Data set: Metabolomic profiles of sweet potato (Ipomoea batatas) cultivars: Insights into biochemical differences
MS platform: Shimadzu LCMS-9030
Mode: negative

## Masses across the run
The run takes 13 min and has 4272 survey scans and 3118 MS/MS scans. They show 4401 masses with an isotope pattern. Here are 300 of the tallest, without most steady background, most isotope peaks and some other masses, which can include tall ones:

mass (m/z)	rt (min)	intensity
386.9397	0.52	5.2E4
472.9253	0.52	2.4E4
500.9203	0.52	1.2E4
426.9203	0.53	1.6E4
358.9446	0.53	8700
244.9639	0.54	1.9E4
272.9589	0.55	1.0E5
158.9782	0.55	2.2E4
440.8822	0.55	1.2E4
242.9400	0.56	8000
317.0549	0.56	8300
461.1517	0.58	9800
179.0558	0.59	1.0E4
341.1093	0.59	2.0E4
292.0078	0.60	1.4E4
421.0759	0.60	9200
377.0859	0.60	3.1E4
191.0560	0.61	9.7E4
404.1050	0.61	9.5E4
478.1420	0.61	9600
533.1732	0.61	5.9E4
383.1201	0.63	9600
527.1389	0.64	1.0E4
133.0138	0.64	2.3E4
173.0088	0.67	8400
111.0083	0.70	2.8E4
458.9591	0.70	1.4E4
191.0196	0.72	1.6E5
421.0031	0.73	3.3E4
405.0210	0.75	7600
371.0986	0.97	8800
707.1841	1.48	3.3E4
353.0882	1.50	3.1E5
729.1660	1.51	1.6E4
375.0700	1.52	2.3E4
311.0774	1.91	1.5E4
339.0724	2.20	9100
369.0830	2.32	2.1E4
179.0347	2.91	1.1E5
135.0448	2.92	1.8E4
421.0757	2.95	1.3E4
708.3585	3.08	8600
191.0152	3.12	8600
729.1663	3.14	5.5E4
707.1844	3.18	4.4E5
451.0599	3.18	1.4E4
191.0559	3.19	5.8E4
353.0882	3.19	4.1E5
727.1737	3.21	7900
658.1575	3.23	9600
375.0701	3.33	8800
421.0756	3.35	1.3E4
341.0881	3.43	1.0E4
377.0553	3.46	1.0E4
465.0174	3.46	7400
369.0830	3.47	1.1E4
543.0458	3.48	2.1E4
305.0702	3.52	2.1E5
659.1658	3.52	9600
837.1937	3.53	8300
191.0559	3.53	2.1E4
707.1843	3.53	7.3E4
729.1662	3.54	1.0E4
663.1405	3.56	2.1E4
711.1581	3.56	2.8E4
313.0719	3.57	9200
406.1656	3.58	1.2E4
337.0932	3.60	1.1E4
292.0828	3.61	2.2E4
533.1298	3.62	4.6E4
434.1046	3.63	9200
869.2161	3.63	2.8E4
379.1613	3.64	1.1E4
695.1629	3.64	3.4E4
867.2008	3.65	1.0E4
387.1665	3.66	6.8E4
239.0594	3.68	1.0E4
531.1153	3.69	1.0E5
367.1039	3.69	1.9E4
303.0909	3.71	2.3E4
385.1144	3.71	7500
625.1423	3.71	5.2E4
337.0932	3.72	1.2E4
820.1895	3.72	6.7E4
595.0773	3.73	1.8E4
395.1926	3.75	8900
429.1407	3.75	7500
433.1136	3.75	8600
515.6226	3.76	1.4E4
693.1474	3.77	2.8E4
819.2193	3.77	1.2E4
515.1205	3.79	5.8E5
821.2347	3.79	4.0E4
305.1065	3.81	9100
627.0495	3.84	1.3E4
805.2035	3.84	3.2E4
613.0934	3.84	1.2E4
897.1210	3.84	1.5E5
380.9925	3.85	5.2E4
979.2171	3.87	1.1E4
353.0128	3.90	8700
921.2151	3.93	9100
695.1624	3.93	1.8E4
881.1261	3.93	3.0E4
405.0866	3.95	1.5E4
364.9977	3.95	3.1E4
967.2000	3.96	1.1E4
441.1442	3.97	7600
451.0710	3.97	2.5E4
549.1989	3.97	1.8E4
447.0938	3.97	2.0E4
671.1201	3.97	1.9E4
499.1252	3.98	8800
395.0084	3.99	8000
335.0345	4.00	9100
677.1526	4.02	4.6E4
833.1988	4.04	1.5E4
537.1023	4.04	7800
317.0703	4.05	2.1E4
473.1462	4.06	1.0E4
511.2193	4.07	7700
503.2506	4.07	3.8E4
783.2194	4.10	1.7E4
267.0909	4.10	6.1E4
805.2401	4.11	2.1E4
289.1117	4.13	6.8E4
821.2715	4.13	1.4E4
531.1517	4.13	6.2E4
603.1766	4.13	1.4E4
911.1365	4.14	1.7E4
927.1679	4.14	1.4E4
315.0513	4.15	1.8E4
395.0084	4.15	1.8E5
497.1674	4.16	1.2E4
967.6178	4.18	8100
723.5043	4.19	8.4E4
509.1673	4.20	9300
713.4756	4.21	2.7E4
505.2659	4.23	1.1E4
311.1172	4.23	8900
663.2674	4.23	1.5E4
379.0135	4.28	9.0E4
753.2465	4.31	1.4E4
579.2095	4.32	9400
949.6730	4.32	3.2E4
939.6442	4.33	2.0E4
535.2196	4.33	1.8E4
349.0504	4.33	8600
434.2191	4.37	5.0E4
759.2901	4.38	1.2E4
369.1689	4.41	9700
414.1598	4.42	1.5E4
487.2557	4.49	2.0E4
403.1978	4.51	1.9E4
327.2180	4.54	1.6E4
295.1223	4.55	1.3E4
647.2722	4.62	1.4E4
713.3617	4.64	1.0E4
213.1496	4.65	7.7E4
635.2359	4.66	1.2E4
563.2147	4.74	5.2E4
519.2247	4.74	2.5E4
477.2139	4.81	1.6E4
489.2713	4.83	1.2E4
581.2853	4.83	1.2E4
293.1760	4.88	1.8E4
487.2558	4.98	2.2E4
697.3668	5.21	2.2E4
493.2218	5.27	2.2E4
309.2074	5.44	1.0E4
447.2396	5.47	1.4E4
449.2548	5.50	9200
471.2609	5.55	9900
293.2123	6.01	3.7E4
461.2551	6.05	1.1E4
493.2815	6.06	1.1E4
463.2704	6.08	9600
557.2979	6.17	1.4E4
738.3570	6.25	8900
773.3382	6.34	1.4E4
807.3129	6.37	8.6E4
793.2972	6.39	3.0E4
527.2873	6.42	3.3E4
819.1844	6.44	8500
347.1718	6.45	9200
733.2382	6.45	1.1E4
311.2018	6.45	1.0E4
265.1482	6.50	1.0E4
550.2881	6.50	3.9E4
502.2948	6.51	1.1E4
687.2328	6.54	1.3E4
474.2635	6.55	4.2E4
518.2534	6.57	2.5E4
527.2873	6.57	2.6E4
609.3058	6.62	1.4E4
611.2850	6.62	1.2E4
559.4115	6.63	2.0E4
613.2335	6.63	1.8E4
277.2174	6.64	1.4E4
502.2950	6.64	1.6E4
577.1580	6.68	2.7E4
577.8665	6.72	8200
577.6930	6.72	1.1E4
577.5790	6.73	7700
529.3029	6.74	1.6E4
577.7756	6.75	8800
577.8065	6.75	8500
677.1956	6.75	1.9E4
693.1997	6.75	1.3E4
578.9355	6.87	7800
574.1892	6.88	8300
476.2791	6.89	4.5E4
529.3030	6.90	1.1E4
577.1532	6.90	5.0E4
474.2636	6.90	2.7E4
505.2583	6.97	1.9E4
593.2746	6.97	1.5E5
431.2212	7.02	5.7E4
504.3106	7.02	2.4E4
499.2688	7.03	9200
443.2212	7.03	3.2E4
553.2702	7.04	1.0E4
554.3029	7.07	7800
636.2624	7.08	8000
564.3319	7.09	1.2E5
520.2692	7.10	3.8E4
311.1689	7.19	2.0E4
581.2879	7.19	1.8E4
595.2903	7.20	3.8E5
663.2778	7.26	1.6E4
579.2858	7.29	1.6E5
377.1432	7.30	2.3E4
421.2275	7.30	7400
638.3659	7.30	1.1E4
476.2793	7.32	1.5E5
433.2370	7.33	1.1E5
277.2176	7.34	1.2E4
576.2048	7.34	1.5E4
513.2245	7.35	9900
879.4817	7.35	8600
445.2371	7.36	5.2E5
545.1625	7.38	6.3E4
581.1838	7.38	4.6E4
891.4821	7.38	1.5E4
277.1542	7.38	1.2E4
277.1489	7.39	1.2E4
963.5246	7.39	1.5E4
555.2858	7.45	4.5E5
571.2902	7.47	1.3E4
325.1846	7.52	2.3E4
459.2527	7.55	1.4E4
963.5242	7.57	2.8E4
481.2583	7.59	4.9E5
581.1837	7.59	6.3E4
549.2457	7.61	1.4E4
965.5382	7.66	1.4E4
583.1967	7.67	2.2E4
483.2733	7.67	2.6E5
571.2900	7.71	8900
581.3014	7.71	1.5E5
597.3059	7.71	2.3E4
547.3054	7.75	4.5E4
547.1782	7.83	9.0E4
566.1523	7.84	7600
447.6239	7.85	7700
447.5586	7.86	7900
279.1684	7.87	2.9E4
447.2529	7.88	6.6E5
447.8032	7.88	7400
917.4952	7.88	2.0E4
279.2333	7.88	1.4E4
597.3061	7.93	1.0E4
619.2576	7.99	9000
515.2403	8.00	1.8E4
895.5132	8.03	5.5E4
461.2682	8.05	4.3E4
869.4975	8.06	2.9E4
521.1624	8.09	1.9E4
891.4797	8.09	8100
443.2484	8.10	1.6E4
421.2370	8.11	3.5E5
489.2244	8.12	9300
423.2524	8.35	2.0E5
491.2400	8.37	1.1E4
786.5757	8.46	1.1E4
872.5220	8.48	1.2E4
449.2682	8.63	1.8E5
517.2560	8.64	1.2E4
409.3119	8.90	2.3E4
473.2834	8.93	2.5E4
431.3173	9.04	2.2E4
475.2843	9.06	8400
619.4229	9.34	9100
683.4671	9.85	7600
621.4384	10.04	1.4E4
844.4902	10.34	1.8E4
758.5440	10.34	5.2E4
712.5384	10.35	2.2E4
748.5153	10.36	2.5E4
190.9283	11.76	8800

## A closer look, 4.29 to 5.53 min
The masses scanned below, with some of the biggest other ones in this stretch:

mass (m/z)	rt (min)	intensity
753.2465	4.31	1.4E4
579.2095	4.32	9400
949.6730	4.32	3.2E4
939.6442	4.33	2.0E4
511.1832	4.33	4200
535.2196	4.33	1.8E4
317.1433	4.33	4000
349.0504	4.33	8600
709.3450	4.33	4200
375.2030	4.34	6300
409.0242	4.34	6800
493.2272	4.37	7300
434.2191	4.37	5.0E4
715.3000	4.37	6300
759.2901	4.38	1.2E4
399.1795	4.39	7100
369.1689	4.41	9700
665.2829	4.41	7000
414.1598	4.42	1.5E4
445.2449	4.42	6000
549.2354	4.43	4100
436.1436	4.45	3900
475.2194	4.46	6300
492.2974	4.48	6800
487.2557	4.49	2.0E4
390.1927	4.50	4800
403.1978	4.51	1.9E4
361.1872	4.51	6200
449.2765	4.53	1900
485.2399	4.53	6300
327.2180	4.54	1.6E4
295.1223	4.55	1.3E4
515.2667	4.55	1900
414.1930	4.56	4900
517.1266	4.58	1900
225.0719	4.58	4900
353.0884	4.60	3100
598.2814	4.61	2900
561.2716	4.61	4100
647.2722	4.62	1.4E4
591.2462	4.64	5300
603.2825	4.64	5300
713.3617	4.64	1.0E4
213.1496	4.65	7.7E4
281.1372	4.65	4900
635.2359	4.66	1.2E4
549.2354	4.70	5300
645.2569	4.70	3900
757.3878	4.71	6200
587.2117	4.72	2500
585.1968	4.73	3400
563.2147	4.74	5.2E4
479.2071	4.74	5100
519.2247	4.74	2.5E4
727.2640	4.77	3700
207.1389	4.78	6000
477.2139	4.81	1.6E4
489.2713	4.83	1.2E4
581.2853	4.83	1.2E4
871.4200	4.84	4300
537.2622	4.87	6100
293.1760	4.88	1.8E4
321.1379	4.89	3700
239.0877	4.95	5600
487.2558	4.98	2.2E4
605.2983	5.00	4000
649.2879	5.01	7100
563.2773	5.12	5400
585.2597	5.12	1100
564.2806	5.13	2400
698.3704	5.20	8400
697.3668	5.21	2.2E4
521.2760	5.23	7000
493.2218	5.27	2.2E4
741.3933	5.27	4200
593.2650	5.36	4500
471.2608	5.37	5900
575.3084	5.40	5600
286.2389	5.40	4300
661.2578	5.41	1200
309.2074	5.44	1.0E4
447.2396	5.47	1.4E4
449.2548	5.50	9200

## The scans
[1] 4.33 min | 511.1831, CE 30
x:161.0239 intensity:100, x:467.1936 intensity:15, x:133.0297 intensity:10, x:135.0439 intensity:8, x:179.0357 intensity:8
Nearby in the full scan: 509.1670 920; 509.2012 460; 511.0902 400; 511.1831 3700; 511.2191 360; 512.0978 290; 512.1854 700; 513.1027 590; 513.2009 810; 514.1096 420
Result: Composition C24H31O12-; not identified further.
Peak formulas, by exact mass: 133.0297 = C8H5O2-; 161.0239 = C9H5O3-; 179.0357 = C9H7O4-; 467.1936 = C23H31O10- (CO2 lost)

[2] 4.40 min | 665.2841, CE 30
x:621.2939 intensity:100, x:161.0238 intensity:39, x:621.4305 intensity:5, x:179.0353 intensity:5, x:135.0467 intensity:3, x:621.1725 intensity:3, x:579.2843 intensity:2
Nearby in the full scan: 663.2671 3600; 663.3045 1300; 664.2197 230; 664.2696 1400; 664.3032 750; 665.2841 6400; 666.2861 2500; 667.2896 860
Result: Composition C33H45O14-; not identified further.

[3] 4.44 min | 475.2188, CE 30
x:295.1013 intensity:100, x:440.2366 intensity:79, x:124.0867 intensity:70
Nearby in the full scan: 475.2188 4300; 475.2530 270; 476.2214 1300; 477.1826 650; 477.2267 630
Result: Best ion formula, uncertain: C22H35O11-. This ion alone may not settle the call. Some main peaks are unassigned, so the spectrum may be mixed.

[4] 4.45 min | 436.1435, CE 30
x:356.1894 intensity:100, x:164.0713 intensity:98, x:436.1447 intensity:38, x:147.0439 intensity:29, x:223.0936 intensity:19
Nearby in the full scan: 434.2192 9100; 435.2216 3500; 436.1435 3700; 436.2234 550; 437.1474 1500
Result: Best ion formula, uncertain: C19H27NNaO7S-. This ion alone may not settle the call.

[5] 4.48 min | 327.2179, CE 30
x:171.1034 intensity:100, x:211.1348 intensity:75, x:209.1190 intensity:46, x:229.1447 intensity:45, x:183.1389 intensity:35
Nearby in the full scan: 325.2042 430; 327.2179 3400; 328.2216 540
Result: Ion C18H31O5-, likely [M-H]- of C18H32O5; structure open. Likely class: Fatty Acyls.
Peak formulas, by exact mass: 171.1034 = C9H15O3- (C9H16O2 lost); 183.1389 = C11H19O2- (C7H12O3 lost); 209.1190 = C12H17O3- (C6H14O2 lost); 229.1447 = C12H21O4- (C6H10O lost)

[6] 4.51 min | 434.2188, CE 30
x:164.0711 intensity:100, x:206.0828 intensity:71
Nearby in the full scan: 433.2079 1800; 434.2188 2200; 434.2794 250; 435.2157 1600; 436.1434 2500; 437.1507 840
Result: Best ion formula, uncertain: C23H32NO7-. This ion alone may not settle the call.
Peak formulas, by exact mass: 164.0711 = C9H10NO2-; 206.0828 = C11H12NO3-

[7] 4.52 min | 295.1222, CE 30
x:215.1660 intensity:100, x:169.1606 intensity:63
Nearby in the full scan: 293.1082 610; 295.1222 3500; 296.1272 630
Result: Best ion formula, uncertain: C12H23O6S-. A better scan would help confirm this.

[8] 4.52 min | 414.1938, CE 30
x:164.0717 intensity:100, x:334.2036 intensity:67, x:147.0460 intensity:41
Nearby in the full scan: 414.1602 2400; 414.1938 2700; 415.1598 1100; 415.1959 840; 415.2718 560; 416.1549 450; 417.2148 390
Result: Best ion formula, uncertain: C23H28NO6-.

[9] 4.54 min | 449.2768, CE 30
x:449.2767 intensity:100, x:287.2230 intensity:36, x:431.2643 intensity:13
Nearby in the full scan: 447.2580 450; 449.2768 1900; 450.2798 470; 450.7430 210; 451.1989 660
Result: Ion C22H41O9-, likely [M-H]- of C22H42O9; structure open.
Peak formulas, by exact mass: 287.2230 = C16H31O4- (C6H10O5 lost); 431.2643 = C22H39O8- (H2O lost); 449.2767 = C22H41O9- precursor

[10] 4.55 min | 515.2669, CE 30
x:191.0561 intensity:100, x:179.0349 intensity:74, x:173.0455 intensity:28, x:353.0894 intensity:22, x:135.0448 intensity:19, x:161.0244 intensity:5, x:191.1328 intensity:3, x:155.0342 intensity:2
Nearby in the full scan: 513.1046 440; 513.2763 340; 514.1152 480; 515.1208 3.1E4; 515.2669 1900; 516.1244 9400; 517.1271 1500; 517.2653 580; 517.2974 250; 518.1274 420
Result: Best ion formula, uncertain: C29H39O8-. This ion alone may not settle the call. The spectrum may be mixed.
Peak formulas, by exact mass: 135.0448 = C8H7O2-; 161.0244 = C9H5O3-; 173.0455 = C7H9O5-; 179.0349 = C9H7O4-; 191.0561 = C7H11O6-

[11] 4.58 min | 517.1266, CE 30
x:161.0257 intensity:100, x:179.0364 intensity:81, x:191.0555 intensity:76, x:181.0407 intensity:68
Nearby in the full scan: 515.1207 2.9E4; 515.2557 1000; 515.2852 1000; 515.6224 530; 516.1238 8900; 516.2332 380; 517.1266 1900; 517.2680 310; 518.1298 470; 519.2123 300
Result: Best ion formula, uncertain: C25H23O12-. The selected precursor is its M+2 isotope peak.

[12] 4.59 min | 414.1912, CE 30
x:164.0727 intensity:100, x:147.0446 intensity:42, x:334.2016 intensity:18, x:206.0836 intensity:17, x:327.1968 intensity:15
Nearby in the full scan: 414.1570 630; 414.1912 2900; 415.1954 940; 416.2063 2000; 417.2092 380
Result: Best ion formula, uncertain: C23H28NO6-.

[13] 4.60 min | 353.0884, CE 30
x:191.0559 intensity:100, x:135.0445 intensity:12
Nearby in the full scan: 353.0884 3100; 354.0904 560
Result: [M-H]- of C16H18O9, probably Chlorogenic Acid, O=C(C=Cc1ccc(O)c(O)c1)OC1CC(O)(C(=O)O)CC(O)C1O.
Peak formulas, by exact mass: 135.0445 = C8H7O2-; 191.0559 = C7H11O6- quinate
Possible structures for C16H18O9 [M-H]- (probability): Chlorogenic Acid, O=C(C=Cc1ccc(O)c(O)c1)OC1CC(O)(C(=O)O)CC(O)C1O (0.78); Cryptochlorogenic acid, O=C(C=Cc1ccc(O)c(O)c1)OC1C(O)CC(O)(C(=O)O)CC1O (0.07); 1-Caffeoylquinic acid, O=C(C=Cc1ccc(O)c(O)c1)OC1(C(=O)O)CC(O)C(O)C(O)C1 (0.04); other (0.11)

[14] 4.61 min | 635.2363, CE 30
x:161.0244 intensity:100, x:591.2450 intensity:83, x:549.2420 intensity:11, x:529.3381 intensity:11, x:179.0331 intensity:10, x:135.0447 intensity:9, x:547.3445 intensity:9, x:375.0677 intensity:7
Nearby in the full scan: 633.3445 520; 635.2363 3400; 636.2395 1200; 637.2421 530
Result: Ion C31H39O14-, likely [M-H]- of C31H40O14; structure open.
Peak formulas, by exact mass: 135.0447 = C8H7O2-; 161.0244 = C9H5O3-; 591.2450 = C30H39O12- (CO2 lost)

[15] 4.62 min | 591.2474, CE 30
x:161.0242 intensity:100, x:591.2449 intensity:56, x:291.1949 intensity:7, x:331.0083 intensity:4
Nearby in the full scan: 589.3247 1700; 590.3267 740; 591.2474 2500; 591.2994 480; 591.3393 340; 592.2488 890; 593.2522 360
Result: Comes out with scan 14, whose fragments include this mass, so it may be a piece broken off in the ion source. Going by this scan only: Ion C30H39O12-, likely [M-H]- of C30H40O12; structure open. A better scan would help confirm this.
Peak formulas, by exact mass: 161.0242 = C9H5O3-; 591.2449 = C30H39O12- precursor

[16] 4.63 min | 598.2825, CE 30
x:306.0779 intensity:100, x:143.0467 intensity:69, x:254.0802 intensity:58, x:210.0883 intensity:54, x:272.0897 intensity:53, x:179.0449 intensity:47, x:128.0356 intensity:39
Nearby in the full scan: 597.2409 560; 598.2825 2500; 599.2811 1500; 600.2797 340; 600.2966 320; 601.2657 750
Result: Best ion formula, uncertain: C28H44N3O9S-. Likely class: Carboxylic acids and derivatives.
Peak formulas, by exact mass: 128.0356 = C5H6NO3-; 143.0467 = C5H7N2O3-; 210.0883 = C9H12N3O3-; 254.0802 = C12H14O6-•; 306.0779 = C18H12NO4-

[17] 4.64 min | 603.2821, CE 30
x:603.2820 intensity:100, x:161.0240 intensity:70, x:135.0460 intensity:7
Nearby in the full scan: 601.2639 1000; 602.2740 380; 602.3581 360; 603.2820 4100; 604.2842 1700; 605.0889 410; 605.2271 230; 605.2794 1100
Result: Best ion formula, uncertain: C32H43O11-.
Peak formulas, by exact mass: 135.0460 = C8H7O2-; 161.0240 = C9H5O3-; 603.2820 = C32H43O11- precursor

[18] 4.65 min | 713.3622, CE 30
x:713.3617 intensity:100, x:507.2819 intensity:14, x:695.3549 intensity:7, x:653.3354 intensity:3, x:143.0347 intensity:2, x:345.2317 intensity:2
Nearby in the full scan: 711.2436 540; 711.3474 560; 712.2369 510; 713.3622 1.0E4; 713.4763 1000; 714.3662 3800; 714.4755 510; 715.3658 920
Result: Ion C32H57O17-, likely [M-H]- of C32H58O17; structure open. A better scan would help confirm this.
Peak formulas, by exact mass: 143.0347 = C6H7O4-; 507.2819 = C24H43O11-; 653.3354 = C30H53O15- (C2H4O2 lost); 713.3617 = C32H57O17- precursor
Possible structures for C32H58O17 [M-H]- (probability): CCCC(CCCCCCCCCC(=O)O)OC1OC(CO)C(O)C(O)C1OC1OC(CO)C(O)C(O)C1OC1OC(C)C(O)C(O)C1O (0.43); CCCC(CCCCCCCC(O)CC(=O)O)OC1OC(C)C(O)C(O)C1OC1OC(CO)C(O)C(O)C1OC1OC(C)C(O)C(O)C1O (0.16); other (0.41)

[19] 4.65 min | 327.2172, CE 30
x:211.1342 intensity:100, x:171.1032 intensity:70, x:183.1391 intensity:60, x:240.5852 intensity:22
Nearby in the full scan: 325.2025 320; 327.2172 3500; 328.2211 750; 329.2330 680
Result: Best ion formula, uncertain: C18H31O5-.
Peak formulas, by exact mass: 171.1032 = C9H15O3- (C9H16O2 lost); 183.1391 = C11H19O2- (C7H12O3 lost); 211.1342 = C12H19O3- (C6H12O2 lost)

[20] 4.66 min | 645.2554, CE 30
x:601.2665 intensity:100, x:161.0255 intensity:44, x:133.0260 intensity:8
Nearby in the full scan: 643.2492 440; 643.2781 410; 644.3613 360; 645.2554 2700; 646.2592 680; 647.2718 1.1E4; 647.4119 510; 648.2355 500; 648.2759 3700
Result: Best ion formula, uncertain: C33H41O13-. A better scan would help confirm this.
Peak formulas, by exact mass: 601.2665 = C32H41O11- (CO2 lost)

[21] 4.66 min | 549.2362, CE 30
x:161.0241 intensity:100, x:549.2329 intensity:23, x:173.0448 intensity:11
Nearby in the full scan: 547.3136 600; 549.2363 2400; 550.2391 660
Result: Best ion formula, uncertain: C28H37O11-. A better scan would help confirm this.
Peak formulas, by exact mass: 161.0241 = C9H5O3-; 173.0448 = C7H9O5-; 549.2329 = C28H37O11- precursor

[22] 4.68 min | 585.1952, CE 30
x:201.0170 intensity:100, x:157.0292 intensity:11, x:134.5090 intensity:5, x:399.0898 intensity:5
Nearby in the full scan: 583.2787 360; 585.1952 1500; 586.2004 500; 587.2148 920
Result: Ion C28H34NaO12-, likely [M+Na-2H]- of C28H36O12; structure open. This ion alone may not settle the call.
Peak formulas, by exact mass: 201.0170 = C9H6NaO4-; 399.0898 = C15H20NaO11- (C13H14O lost)

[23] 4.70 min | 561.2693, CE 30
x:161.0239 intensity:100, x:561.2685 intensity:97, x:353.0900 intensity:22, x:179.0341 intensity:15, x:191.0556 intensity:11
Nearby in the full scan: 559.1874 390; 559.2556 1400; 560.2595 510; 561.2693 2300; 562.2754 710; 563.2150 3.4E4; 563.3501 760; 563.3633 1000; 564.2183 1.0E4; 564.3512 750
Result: Ion C30H41O10-, likely [M-H]- of C30H42O10; structure open. A better scan would help confirm this.
Peak formulas, by exact mass: 161.0239 = C9H5O3-; 179.0341 = C9H7O4-; 191.0556 = C7H11O6-; 561.2685 = C30H41O10- precursor

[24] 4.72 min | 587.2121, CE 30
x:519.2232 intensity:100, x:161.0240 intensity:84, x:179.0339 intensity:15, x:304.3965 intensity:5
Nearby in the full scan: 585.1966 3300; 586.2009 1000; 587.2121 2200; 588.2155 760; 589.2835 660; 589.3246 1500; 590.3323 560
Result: Best ion formula, uncertain: C28H36NaO12-. This ion alone may not settle the call.
Peak formulas, by exact mass: 161.0240 = C9H5O3-; 179.0339 = C9H7O4-; 519.2232 = C27H35O10- (CHNaO2 lost)

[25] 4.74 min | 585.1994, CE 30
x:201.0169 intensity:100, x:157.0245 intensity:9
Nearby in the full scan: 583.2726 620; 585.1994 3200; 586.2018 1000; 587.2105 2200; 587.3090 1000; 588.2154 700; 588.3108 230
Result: Best ion formula, uncertain: C28H34NaO12-. This ion alone may not settle the call.
Peak formulas, by exact mass: 201.0169 = C9H6NaO4-

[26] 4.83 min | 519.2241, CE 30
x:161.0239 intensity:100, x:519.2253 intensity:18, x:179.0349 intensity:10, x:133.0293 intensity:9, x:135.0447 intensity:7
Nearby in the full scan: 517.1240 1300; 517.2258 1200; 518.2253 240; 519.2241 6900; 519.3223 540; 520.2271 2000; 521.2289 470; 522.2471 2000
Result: Best ion formula, uncertain: C27H35O10-.
Peak formulas, by exact mass: 133.0293 = C8H5O2-; 135.0447 = C8H7O2-; 161.0239 = C9H5O3-; 179.0349 = C9H7O4-; 519.2253 = C27H35O10- precursor

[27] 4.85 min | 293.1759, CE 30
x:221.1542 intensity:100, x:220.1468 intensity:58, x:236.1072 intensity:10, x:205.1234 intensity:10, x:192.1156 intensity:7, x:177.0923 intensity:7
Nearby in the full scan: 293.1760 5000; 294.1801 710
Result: Precursor ion composition C17H25O4-; no structure assigned.
Peak formulas, by exact mass: 177.0923 = C11H13O2- (C6H12O2 lost); 205.1234 = C13H17O2- (C4H8O2 lost); 220.1468 = C14H20O2-•; 221.1542 = C14H21O2- (C3H4O2 lost)

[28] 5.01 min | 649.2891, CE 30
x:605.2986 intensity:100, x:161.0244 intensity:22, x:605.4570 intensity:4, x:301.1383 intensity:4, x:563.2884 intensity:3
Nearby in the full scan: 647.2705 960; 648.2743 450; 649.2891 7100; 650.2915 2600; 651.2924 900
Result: Composition C33H45O13-; not identified further.
Peak formulas, by exact mass: 161.0244 = C9H5O3-; 605.2986 = C32H45O11- (CO2 lost)

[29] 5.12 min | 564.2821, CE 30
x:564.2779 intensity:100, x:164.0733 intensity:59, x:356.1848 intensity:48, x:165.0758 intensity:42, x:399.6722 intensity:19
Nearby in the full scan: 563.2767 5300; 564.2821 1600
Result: Best ion formula, uncertain: C32H39N2O7-. The selected precursor is its M+1 isotope peak.

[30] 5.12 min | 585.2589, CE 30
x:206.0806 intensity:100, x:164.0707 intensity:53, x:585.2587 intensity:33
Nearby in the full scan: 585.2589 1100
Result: Best ion formula, uncertain: C32H38N2NaO7-. This ion alone may not settle the call.

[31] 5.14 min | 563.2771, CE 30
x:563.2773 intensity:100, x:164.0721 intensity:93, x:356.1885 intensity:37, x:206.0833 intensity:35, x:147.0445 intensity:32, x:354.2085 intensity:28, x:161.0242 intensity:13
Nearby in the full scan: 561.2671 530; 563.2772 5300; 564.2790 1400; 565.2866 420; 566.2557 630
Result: Best ion formula, uncertain: C32H39N2O7-.
Peak formulas, by exact mass: 147.0445 = C9H7O2-; 161.0242 = C9H5O3-; 164.0721 = C9H10NO2-; 354.2085 = C22H28NO3-; 356.1885 = C24H24N2O-•; 563.2773 = C32H39N2O7- precursor

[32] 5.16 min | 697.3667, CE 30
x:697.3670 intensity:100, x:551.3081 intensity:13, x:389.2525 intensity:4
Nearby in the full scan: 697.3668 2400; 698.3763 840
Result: Best ion formula, uncertain: C32H57O16-. A better scan would help confirm this.
Peak formulas, by exact mass: 389.2525 = C20H37O7-; 551.3081 = C26H47O12- (C6H10O4 lost); 697.3670 = C32H57O16- precursor

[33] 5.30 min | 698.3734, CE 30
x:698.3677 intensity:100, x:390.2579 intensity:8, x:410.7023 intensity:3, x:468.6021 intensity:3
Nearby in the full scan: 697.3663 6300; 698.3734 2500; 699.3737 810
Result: Best ion formula, uncertain: C32H57O16-. The selected precursor is its M+1 isotope peak.

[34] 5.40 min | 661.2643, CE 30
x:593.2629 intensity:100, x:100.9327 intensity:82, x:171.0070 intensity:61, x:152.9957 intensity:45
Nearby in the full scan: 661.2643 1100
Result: Best ion formula, uncertain: C31H36F7N4O4-.
Peak formulas, by exact mass: 171.0070 = C8H2F3O-; 593.2629 = C29H36F7N2O3- (C2N2O lost)
Possible structures for C30H35F7N4O2 [M+HCOO]- (probability): Casopitant, CC(=O)N1CCN(C2CCN(C(=O)N(C)C(C)c3cc(C(F)(F)F)cc(C(F)(F)F)c3)C(c3ccc(F)cc3C)C2)CC1 (0.41); other (0.59)

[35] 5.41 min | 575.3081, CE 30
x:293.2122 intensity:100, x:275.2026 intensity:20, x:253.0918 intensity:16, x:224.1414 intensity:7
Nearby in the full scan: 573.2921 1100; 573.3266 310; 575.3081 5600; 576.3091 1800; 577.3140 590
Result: Composition C28H47O12-; not identified further. Likely class: Fatty Acyls.
Peak formulas, by exact mass: 253.0918 = C9H17O8-; 293.2122 = C18H29O3-

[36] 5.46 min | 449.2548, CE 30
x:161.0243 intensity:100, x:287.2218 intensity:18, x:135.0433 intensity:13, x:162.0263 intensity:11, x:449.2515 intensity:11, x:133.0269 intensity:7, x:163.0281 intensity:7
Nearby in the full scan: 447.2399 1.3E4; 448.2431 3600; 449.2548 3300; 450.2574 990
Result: Ion C25H37O7-, likely [M-H]- of C25H38O7; structure open. Likely class: Cinnamic acids and derivatives.
Peak formulas, by exact mass: 161.0243 = C9H5O3-; 287.2218 = C16H31O4- (C9H6O3 lost); 449.2515 = C25H37O7- precursor

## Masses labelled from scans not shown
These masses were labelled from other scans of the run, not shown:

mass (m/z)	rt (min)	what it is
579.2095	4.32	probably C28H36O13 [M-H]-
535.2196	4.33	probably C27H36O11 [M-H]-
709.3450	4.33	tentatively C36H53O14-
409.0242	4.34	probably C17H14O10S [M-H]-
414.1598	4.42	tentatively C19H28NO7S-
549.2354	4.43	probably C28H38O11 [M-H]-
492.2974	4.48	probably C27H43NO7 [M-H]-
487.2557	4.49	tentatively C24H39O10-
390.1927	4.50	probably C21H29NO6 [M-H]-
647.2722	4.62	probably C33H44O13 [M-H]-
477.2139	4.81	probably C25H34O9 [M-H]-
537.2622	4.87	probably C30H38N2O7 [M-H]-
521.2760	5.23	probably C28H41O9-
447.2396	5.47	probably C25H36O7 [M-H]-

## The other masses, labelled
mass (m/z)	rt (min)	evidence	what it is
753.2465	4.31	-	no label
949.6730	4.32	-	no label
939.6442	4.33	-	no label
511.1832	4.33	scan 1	C24H31O12-
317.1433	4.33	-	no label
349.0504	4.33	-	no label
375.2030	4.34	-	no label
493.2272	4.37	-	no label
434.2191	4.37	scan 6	tentatively C23H32NO7-
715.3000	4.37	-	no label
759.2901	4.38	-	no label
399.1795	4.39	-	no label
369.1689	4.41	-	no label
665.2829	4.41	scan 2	probably C33H45O14-
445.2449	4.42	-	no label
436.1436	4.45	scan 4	tentatively C19H27NNaO7S-
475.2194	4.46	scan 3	tentatively C22H35O11- (the spectrum may be mixed)
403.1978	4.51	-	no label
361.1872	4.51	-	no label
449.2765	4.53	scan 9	probably C22H42O9 [M-H]-
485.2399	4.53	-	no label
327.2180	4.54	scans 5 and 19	probably C18H32O5 [M-H]-
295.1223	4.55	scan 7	tentatively C12H23O6S-
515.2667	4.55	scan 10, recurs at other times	tentatively C29H39O8- (the spectrum may be mixed) (perhaps background, or a peak's tail)
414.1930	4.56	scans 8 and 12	tentatively C23H28NO6-
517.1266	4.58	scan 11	perhaps an isotope peak of C25H23O12-
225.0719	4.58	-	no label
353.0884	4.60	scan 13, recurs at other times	likely Chlorogenic Acid, C16H18O9 [M-H]- (perhaps background, or a peak's tail)
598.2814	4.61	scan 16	tentatively C28H44N3O9S-
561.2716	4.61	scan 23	probably C30H42O10 [M-H]-
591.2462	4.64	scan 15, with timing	C30H39O12-, probably an in-source fragment of the molecule that gives 635.2359 (C31H40O14)
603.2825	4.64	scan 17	tentatively C32H43O11-
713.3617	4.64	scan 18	probably C32H58O17 [M-H]-
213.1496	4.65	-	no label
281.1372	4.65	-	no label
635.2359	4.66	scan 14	probably C31H40O14 [M-H]-
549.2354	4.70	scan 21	tentatively C28H37O11-
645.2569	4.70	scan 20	tentatively C33H41O13-
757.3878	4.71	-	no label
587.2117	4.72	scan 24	tentatively C28H36NaO12-
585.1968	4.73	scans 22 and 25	probably C28H36O12 [M+Na-2H]-
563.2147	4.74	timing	probably [M-H]- of the molecule that gives 585.1968 (C28H36O12)
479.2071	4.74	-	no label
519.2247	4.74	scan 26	tentatively C27H35O10-
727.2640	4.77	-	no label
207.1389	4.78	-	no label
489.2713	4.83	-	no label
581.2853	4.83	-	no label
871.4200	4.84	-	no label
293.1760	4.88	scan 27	C17H25O4-
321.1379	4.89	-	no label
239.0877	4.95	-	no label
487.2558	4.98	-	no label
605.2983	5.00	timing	probably an in-source fragment of the molecule that gives 649.2879 (C33H45O13-)
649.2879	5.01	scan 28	C33H45O13-
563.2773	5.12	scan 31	tentatively C32H39N2O7-
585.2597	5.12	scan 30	tentatively C32H38N2NaO7-
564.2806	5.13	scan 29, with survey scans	probably an isotope peak of 563.2773
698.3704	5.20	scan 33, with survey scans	probably an isotope peak of 697.3668
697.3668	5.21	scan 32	tentatively C32H57O16-
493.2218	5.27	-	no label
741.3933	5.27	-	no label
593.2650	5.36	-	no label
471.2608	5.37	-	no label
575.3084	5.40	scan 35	C28H47O12-
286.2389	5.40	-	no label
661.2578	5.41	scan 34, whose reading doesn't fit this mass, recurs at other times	no label (perhaps background, or a peak's tail)
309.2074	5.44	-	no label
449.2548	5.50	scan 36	probably C25H38O7 [M-H]-

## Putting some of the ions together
- At 4.66 min, 2 masses probably come from one molecule, C31H40O14: 635.2359 [M-H]- and 591.2462 fragment.
- At 4.73 min, 2 masses probably come from one molecule, C28H36O12: 585.1968 [M+Na-2H]- and 563.2147 [M-H]-.